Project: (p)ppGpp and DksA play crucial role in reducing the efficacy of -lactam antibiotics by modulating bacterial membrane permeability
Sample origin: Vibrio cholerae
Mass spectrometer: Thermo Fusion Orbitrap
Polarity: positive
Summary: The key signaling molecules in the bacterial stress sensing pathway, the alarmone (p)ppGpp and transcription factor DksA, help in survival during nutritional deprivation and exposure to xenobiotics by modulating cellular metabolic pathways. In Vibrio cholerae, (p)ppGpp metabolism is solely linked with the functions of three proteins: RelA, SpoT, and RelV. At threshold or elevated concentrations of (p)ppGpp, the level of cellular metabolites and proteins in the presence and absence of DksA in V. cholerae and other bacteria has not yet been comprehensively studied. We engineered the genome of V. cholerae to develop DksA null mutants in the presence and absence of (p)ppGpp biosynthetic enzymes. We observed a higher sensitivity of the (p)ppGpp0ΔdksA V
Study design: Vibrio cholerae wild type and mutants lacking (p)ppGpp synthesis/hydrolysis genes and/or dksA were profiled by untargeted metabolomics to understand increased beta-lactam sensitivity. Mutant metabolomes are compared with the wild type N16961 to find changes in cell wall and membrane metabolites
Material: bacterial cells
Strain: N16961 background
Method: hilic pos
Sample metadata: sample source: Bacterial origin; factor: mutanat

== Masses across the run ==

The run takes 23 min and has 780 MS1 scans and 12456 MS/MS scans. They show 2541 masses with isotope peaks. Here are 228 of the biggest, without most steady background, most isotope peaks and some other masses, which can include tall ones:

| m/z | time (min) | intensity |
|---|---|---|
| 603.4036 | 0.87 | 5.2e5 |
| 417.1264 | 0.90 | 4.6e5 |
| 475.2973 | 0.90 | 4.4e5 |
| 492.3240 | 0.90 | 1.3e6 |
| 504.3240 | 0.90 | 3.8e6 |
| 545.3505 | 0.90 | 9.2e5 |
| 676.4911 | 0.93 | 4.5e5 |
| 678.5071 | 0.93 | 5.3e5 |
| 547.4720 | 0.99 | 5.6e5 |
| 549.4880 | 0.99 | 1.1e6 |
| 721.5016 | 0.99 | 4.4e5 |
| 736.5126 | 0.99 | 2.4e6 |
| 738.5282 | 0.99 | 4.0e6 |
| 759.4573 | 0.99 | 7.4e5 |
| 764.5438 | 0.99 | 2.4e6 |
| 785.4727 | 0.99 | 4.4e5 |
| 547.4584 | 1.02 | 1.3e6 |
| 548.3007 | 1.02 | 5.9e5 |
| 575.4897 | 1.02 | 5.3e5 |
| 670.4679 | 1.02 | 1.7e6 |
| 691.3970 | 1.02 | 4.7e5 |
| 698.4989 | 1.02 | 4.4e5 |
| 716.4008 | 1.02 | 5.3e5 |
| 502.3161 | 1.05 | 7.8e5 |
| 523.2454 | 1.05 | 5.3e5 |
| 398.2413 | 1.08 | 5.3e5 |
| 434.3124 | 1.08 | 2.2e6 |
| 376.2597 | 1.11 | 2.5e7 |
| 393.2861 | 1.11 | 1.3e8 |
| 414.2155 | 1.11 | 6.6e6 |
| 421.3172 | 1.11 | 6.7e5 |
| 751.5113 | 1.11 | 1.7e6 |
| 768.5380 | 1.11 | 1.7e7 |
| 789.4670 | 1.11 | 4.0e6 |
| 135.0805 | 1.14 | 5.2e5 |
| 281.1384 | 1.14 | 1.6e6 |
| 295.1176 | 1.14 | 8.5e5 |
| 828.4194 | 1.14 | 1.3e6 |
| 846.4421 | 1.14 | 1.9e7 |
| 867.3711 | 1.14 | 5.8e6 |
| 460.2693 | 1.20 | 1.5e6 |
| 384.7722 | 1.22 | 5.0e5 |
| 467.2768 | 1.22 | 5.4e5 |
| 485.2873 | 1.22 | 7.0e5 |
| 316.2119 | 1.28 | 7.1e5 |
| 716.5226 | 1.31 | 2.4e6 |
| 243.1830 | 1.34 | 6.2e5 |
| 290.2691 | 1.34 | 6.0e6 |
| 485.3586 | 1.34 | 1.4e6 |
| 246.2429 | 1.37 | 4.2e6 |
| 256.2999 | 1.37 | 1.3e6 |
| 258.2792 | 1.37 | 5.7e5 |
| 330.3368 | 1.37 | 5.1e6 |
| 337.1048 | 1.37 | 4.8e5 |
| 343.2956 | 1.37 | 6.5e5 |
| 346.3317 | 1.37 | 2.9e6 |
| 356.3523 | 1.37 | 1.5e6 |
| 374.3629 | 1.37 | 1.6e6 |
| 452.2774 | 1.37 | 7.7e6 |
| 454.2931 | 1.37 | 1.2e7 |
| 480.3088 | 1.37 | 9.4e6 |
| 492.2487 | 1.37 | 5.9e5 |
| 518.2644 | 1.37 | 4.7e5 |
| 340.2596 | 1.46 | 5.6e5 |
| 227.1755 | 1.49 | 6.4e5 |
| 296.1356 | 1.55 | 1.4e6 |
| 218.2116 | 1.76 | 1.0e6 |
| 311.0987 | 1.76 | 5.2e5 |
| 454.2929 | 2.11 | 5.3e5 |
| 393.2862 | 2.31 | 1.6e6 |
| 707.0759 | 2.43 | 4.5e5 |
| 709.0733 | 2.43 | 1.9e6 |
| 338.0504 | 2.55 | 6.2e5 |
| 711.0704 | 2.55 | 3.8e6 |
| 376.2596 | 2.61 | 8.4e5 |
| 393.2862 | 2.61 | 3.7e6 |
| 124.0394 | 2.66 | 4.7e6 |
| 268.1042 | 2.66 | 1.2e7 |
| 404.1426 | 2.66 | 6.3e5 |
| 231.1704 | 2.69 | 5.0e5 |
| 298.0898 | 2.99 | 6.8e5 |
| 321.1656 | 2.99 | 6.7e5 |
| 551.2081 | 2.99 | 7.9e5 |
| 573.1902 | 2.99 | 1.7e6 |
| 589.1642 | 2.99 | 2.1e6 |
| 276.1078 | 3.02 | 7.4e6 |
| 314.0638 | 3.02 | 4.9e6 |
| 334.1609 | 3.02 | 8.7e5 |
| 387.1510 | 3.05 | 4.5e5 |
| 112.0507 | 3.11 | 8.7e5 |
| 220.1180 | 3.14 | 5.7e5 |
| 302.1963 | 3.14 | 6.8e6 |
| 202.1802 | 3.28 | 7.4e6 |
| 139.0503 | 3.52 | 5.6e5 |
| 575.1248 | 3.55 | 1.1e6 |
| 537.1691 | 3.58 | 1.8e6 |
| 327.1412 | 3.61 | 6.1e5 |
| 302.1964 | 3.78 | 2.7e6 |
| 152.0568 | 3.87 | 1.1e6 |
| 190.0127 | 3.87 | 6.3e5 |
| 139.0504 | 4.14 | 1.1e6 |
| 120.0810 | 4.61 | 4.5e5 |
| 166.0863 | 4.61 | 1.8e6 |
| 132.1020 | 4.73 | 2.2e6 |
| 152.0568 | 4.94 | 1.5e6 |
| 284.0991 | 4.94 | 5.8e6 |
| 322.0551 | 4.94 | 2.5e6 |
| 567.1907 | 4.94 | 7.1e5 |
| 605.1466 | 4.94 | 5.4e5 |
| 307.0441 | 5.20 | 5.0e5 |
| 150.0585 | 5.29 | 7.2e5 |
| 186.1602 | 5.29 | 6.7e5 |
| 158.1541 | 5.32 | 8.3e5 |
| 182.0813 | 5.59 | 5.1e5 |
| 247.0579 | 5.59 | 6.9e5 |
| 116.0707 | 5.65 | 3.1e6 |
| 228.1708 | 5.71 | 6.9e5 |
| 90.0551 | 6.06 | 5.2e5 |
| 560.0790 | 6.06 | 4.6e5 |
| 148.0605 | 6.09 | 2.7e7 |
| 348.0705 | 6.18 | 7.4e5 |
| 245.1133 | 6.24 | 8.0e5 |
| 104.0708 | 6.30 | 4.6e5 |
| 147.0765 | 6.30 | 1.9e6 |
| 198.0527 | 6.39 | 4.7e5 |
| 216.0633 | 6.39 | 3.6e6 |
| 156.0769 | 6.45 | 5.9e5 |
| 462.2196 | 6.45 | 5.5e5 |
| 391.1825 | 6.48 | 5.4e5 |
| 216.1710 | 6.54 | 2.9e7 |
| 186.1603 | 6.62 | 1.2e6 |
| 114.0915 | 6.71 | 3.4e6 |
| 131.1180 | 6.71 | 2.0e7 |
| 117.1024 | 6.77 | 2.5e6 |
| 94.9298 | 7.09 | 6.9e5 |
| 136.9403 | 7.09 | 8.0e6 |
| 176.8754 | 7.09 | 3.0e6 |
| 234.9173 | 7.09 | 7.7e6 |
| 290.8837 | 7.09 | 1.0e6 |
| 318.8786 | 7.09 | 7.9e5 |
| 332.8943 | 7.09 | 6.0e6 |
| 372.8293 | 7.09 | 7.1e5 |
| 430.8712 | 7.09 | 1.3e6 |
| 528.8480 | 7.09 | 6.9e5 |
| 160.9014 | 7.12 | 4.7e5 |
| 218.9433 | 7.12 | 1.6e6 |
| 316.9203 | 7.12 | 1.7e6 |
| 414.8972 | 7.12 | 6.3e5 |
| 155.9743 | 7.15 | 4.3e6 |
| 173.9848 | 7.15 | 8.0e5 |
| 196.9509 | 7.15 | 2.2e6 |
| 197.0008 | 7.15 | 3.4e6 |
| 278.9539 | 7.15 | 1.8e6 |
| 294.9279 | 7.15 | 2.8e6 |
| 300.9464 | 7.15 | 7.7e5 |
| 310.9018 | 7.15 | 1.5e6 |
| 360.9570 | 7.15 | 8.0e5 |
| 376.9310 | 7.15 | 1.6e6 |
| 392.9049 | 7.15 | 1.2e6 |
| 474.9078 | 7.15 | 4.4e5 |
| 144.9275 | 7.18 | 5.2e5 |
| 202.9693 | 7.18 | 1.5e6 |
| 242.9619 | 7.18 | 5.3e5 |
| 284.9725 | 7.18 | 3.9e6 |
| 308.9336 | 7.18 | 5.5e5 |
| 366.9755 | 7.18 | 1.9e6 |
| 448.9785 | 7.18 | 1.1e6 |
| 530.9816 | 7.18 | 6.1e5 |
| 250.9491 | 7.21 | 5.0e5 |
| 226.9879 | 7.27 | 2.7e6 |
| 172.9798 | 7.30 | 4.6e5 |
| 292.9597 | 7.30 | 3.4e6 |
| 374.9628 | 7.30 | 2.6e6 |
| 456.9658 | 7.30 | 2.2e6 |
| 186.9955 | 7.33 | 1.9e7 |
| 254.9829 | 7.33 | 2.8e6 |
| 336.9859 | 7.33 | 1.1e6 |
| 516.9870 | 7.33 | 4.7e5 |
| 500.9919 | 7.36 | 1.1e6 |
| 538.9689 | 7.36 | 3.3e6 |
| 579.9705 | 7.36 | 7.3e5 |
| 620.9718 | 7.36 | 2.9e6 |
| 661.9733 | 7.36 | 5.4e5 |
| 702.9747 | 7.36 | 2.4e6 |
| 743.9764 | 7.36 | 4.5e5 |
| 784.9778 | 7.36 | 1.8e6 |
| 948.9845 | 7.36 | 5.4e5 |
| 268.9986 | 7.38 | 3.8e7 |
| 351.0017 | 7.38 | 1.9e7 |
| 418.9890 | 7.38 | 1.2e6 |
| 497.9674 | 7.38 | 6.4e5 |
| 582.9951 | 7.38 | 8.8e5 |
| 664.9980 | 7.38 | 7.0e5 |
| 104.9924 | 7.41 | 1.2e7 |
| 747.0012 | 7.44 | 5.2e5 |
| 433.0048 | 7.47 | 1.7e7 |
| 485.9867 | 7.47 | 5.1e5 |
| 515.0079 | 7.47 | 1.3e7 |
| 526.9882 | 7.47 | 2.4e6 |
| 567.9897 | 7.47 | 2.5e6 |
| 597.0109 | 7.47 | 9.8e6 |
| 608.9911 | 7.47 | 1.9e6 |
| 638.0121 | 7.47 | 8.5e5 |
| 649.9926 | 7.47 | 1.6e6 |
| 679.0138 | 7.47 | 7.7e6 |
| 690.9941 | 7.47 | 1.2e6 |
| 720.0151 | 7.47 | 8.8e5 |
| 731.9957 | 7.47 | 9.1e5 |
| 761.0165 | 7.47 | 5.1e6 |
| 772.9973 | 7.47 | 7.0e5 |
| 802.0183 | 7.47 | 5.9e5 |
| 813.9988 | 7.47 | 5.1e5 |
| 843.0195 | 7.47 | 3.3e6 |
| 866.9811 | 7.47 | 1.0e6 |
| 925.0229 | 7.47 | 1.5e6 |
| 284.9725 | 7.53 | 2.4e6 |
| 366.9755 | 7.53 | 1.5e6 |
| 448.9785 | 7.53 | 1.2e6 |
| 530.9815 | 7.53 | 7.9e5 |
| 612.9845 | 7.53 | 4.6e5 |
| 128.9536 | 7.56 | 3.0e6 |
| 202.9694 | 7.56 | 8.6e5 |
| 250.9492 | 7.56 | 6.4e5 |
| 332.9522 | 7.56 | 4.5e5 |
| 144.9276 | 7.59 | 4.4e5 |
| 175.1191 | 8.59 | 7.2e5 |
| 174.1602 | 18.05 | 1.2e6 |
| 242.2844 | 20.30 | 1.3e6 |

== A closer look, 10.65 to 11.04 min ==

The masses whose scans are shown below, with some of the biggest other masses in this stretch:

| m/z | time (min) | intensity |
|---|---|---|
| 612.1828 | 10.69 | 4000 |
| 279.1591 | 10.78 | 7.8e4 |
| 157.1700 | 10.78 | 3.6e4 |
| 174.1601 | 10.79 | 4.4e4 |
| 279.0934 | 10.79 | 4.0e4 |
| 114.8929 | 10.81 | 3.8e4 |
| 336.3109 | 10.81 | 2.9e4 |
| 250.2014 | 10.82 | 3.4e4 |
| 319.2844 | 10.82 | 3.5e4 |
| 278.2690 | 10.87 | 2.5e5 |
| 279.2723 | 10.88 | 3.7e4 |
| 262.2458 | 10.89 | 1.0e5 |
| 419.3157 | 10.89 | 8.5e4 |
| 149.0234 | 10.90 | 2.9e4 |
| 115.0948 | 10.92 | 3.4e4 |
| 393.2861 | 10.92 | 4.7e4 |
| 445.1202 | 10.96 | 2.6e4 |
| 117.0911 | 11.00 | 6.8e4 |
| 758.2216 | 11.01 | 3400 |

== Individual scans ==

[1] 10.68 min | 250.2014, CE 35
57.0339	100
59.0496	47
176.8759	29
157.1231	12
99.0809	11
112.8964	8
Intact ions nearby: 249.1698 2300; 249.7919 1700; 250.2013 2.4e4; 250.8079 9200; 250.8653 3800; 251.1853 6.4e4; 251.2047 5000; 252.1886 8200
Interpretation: Ion formula probably C12H28NO4+.
Ranked candidates for C12H24O4 [M+NH4]+: C=CCOCC(C)OCC(C)OCC(C)O: 31%; 2-[2-(2-prop-2-enoxypropoxy)propoxy]propan-1-ol, C=CCOC(C)COC(C)COC(C)CO: 5%; other: 64%
Peak formulas, by exact mass: 57.0339 = C3H5O+; 59.0496 = C3H7O+ (C9H21NO3 lost); 99.0809 = C6H11O+; 157.1231 = C9H17O2+

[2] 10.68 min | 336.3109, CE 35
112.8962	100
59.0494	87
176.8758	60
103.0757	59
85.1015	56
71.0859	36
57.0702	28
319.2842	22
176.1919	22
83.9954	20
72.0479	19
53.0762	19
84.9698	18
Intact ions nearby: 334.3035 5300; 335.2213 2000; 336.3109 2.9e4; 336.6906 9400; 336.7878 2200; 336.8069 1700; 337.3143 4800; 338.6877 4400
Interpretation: Ion formula probably C18H42NO4+.

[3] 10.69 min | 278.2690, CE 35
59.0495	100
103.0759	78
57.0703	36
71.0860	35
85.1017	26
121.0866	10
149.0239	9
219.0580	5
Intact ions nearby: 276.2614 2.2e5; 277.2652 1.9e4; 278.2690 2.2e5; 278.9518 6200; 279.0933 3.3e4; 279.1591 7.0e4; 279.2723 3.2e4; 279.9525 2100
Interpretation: [M+NH4]+ of C15H32O3; a weak lead is 1-[2-(2-methoxyethoxy)ethoxy]decane, CCCCCCCCCCOCCOCCOC or something close to it. Likely class: Organooxygen compounds.
Peak formulas, by exact mass: 57.0703 = C4H9+; 59.0495 = C3H7O+; 71.0860 = C5H11+; 85.1017 = C6H13+; 103.0759 = C5H11O2+; 121.0866 = C5H13O3+ (C10H23N lost)

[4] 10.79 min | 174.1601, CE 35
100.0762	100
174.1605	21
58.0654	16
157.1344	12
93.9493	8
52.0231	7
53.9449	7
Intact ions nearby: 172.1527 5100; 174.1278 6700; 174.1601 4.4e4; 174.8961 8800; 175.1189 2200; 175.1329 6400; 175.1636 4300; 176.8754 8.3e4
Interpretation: [M+H]+ of C8H19N3O; best candidate, uncertain: N-[3-(3-aminopropylamino)propyl]acetamide, CC(=O)NCCCNCCCN. Likely class: Carboxylic acids and derivatives.
Ranked candidates for C8H19N3O [M+H]+: N-[3-(3-aminopropylamino)propyl]acetamide, CC(=O)NCCCNCCCN: 50%; other: 50%
Peak formulas, by exact mass: 58.0654 = C3H8N+ (C5H12N2O lost); 100.0762 = C5H10NO+ (C3H10N2 lost); 157.1344 = C8H17N2O+ (NH3 lost); 174.1605 = C8H20N3O+ (precursor)

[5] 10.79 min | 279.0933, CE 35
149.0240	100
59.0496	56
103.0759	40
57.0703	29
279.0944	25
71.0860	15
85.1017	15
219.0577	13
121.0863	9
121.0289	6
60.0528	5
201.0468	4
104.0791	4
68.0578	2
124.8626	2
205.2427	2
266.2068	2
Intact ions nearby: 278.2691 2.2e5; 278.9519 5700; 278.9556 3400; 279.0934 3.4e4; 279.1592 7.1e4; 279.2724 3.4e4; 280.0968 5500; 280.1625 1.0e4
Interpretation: Ion formula probably C18H16OP+. Much of the strong signal is not assigned to this ion. The spectrum may be mixed.

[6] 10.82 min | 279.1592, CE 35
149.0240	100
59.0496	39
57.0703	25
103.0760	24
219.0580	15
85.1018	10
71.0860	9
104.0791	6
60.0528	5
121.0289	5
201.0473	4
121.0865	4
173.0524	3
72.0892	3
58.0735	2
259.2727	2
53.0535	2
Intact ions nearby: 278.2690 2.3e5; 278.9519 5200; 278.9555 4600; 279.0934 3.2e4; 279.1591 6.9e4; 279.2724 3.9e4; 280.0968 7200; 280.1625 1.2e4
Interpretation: C16H23O4+; most likely C16H22O4 as [M+H]+. No structure assigned. Likely class: Benzene and substituted derivatives. The spectrum may be mixed.
Peak formulas, by exact mass: 57.0703 = C4H9+; 59.0496 = C3H7O+; 71.0860 = C5H11+; 85.1018 = C6H13+ (C10H10O4 lost); 103.0760 = C5H11O2+ (C11H12O2 lost); 121.0289 = C7H5O2+ (C9H18O2 lost); 149.0240 = C8H5O3+ (C8H18O lost)

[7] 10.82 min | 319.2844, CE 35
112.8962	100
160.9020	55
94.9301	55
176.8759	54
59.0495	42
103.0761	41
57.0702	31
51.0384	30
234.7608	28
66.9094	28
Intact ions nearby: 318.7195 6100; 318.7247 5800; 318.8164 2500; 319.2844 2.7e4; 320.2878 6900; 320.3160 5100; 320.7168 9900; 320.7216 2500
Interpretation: Ion formula probably C18H39O4+. This ion alone may not settle the call. Much of the strong signal is not assigned to this ion.

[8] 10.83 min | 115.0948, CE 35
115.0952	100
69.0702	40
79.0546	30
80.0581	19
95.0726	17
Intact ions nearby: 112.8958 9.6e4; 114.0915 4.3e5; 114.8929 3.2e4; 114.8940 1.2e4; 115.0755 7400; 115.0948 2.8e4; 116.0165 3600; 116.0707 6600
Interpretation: [M+H]+ of C6H11NO; best candidate, uncertain: Caprolactam, OC1=NCCCCC1. What was isolated is the M+1 isotope of that ion. The spectrum may be mixed.

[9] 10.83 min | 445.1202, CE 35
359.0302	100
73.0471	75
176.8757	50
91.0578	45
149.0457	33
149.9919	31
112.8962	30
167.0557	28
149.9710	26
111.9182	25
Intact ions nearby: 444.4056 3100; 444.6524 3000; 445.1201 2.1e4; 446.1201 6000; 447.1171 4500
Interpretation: Reads as siloxane background ion.

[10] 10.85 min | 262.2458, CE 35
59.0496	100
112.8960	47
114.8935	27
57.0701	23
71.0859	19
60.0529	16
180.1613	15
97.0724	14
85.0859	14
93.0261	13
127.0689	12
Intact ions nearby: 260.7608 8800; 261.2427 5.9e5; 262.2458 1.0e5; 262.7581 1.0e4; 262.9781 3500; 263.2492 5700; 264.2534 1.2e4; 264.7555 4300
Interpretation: Ion formula C15H33O3+; adduct and structure open. What was isolated is the M+1 isotope of that ion.

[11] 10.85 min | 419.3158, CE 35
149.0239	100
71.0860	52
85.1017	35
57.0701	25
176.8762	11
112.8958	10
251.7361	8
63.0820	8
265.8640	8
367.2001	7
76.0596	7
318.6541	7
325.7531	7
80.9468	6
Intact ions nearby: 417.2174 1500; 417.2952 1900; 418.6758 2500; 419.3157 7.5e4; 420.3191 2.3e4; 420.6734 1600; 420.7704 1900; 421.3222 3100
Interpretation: Formula candidates: C26H43O4+, score 0.73. Under C26H43O4+: assigned product ions: 149.0239 C8H5O3+, 85.1017 C6H13+, 71.0860 C5H11+, 57.0701 C4H9+.

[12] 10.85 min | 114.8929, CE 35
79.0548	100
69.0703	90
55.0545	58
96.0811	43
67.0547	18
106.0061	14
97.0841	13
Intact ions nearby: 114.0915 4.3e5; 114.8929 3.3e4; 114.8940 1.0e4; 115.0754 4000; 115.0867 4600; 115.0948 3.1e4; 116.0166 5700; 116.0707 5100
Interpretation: No annotation. The spectrum may be mixed.

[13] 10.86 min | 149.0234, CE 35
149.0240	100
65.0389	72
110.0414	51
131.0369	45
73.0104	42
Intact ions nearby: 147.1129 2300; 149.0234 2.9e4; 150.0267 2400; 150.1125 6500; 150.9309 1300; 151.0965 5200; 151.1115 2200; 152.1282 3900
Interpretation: Ion formula C8H5O3+; adduct and structure open. May be an in-source fragment.

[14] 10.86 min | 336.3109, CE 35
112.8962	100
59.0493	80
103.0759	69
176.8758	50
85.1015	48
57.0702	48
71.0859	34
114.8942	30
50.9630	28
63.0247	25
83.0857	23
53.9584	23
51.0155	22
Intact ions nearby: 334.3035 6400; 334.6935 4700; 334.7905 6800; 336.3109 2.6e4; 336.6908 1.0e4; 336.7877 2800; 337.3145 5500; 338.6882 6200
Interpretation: Ion formula probably C18H42NO4+.
Ranked candidates for C18H38O4 [M+NH4]+: 1-[2-[2-(2-methoxyethoxy)ethoxy]ethoxy]undecane, CCCCCCCCCCCOCCOCCOCCOC: 53%; other: 47%
Peak formulas, by exact mass: 57.0702 = C4H9+; 59.0493 = C3H7O+; 71.0859 = C5H11+; 83.0857 = C6H11+; 85.1015 = C6H13+; 103.0759 = C5H11O2+

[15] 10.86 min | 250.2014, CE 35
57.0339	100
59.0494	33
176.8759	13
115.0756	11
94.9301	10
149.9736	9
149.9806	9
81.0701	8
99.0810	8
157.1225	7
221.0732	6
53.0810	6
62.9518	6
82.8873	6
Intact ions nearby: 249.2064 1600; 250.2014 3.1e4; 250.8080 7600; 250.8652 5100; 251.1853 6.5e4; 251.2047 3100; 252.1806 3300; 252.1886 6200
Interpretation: Ion formula probably C12H28NO4+.
Ranked candidates for C12H24O4 [M+NH4]+: C=CCOCC(C)OCC(C)OCC(C)O: 31%; 2-[2-(2-prop-2-enoxypropoxy)propoxy]propan-1-ol, C=CCOC(C)COC(C)COC(C)CO: 5%; other: 64%
Peak formulas, by exact mass: 57.0339 = C3H5O+; 59.0494 = C3H7O+ (C9H21NO3 lost); 81.0701 = C6H9+; 99.0810 = C6H11O+; 115.0756 = C6H11O2+; 157.1225 = C9H17O2+

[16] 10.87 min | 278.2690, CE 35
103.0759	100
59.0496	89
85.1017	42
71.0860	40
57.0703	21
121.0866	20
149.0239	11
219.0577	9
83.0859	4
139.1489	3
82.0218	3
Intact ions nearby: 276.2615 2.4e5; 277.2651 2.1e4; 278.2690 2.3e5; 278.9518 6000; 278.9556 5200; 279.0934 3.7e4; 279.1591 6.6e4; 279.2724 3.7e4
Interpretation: [M+NH4]+ of C15H32O3; a weak lead is 1-[2-(2-methoxyethoxy)ethoxy]decane, CCCCCCCCCCOCCOCCOC or something close to it. Likely class: Organooxygen compounds.
Peak formulas, by exact mass: 57.0703 = C4H9+; 59.0496 = C3H7O+; 71.0860 = C5H11+; 85.1017 = C6H13+; 103.0759 = C5H11O2+; 121.0866 = C5H13O3+ (C10H23N lost)

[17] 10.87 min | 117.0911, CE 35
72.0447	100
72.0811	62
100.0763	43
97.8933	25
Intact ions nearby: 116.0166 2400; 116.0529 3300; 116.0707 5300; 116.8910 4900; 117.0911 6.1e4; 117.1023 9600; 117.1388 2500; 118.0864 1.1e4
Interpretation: C6H13O2+; most likely C6H12O2 as [M+H]+. No structure assigned. Much of the strong signal is not assigned to this ion.

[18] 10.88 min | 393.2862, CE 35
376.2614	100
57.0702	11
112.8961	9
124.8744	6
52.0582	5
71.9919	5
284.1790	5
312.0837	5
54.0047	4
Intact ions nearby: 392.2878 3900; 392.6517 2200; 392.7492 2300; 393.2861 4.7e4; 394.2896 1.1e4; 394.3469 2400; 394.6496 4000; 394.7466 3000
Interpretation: [M+NH4]+ of C21H33N3O3; a weak lead is CC(C)(C)C(=O)Nc1cc(NC(=O)C(C)(C)C)cc(NC(=O)C(C)(C)C)c1 or something close to it. Likely class: Benzene and substituted derivatives.
Ranked candidates for C21H33N3O3 [M+NH4]+: CC(C)(C)C(=O)Nc1cc(NC(=O)C(C)(C)C)cc(NC(=O)C(C)(C)C)c1: 42%; other: 58%
Peak formulas, by exact mass: 57.0702 = C4H9+; 376.2614 = C21H34N3O3+ (NH3 lost)

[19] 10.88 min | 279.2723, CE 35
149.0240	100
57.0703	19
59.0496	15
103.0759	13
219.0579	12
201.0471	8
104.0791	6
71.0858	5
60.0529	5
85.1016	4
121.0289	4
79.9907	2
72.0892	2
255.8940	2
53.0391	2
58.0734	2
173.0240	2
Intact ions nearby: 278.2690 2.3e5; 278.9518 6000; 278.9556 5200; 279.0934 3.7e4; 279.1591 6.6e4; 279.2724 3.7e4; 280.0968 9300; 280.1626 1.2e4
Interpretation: Ion formula C15H36NO3+; adduct and structure open. What was isolated is the M+1 isotope of that ion. The spectrum may be mixed.

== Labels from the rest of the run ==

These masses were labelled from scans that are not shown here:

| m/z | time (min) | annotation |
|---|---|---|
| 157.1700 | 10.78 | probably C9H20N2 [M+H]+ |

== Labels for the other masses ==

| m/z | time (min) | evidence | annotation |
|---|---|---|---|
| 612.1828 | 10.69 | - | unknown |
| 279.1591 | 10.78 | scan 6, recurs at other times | probably C16H22O4 [M+H]+ (the spectrum may be mixed) (perhaps background, or a peak's tail) |
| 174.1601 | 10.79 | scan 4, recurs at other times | tentatively N-[3-(3-aminopropylamino)propyl]acetamide, C8H19N3O [M+H]+ (perhaps background, or a peak's tail) |
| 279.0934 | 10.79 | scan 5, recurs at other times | tentatively C18H16OP+ (the spectrum may be mixed) (perhaps background, or a peak's tail) |
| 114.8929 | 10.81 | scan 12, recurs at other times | unknown (perhaps background, or a peak's tail) |
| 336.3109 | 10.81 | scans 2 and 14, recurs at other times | tentatively C18H42NO4+ (perhaps background, or a peak's tail) |
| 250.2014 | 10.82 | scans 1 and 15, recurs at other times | tentatively C12H28NO4+ (perhaps background, or a peak's tail) |
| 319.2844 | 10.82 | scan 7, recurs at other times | tentatively C18H39O4+ (the spectrum may be mixed) (perhaps background, or a peak's tail) |
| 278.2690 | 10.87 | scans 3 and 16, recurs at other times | tentatively 1-[2-(2-methoxyethoxy)ethoxy]decane or an isomer, C15H32O3 [M+NH4]+, usually a lab contaminant (perhaps background, or a peak's tail) |
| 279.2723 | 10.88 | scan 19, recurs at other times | perhaps an isotope peak of C15H36NO3+ (perhaps background, or a peak's tail) |
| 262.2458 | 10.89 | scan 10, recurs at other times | perhaps an isotope peak of C15H33O3+ (perhaps background, or a peak's tail) |
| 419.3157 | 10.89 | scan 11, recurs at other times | unknown (perhaps background, or a peak's tail) |
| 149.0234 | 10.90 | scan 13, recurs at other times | probably C8H5O3+ (perhaps background, or a peak's tail) |
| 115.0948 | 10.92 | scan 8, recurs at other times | perhaps an isotope peak of C6H12NO+ (perhaps background, or a peak's tail) |
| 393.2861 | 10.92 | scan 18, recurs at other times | tentatively CC(C)(C)C(=O)Nc1cc(NC(=O)C(C)(C)C)cc(NC(=O)C(C)(C)C)c1 or an isomer, C21H33N3O3 [M+NH4]+, usually a lab contaminant (perhaps background, or a peak's tail) |
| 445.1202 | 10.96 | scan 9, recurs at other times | probably a siloxane background ion (perhaps background, or a peak's tail) |
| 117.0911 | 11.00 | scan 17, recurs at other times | probably C6H12O2 [M+H]+ (the spectrum may be mixed) (perhaps background, or a peak's tail) |
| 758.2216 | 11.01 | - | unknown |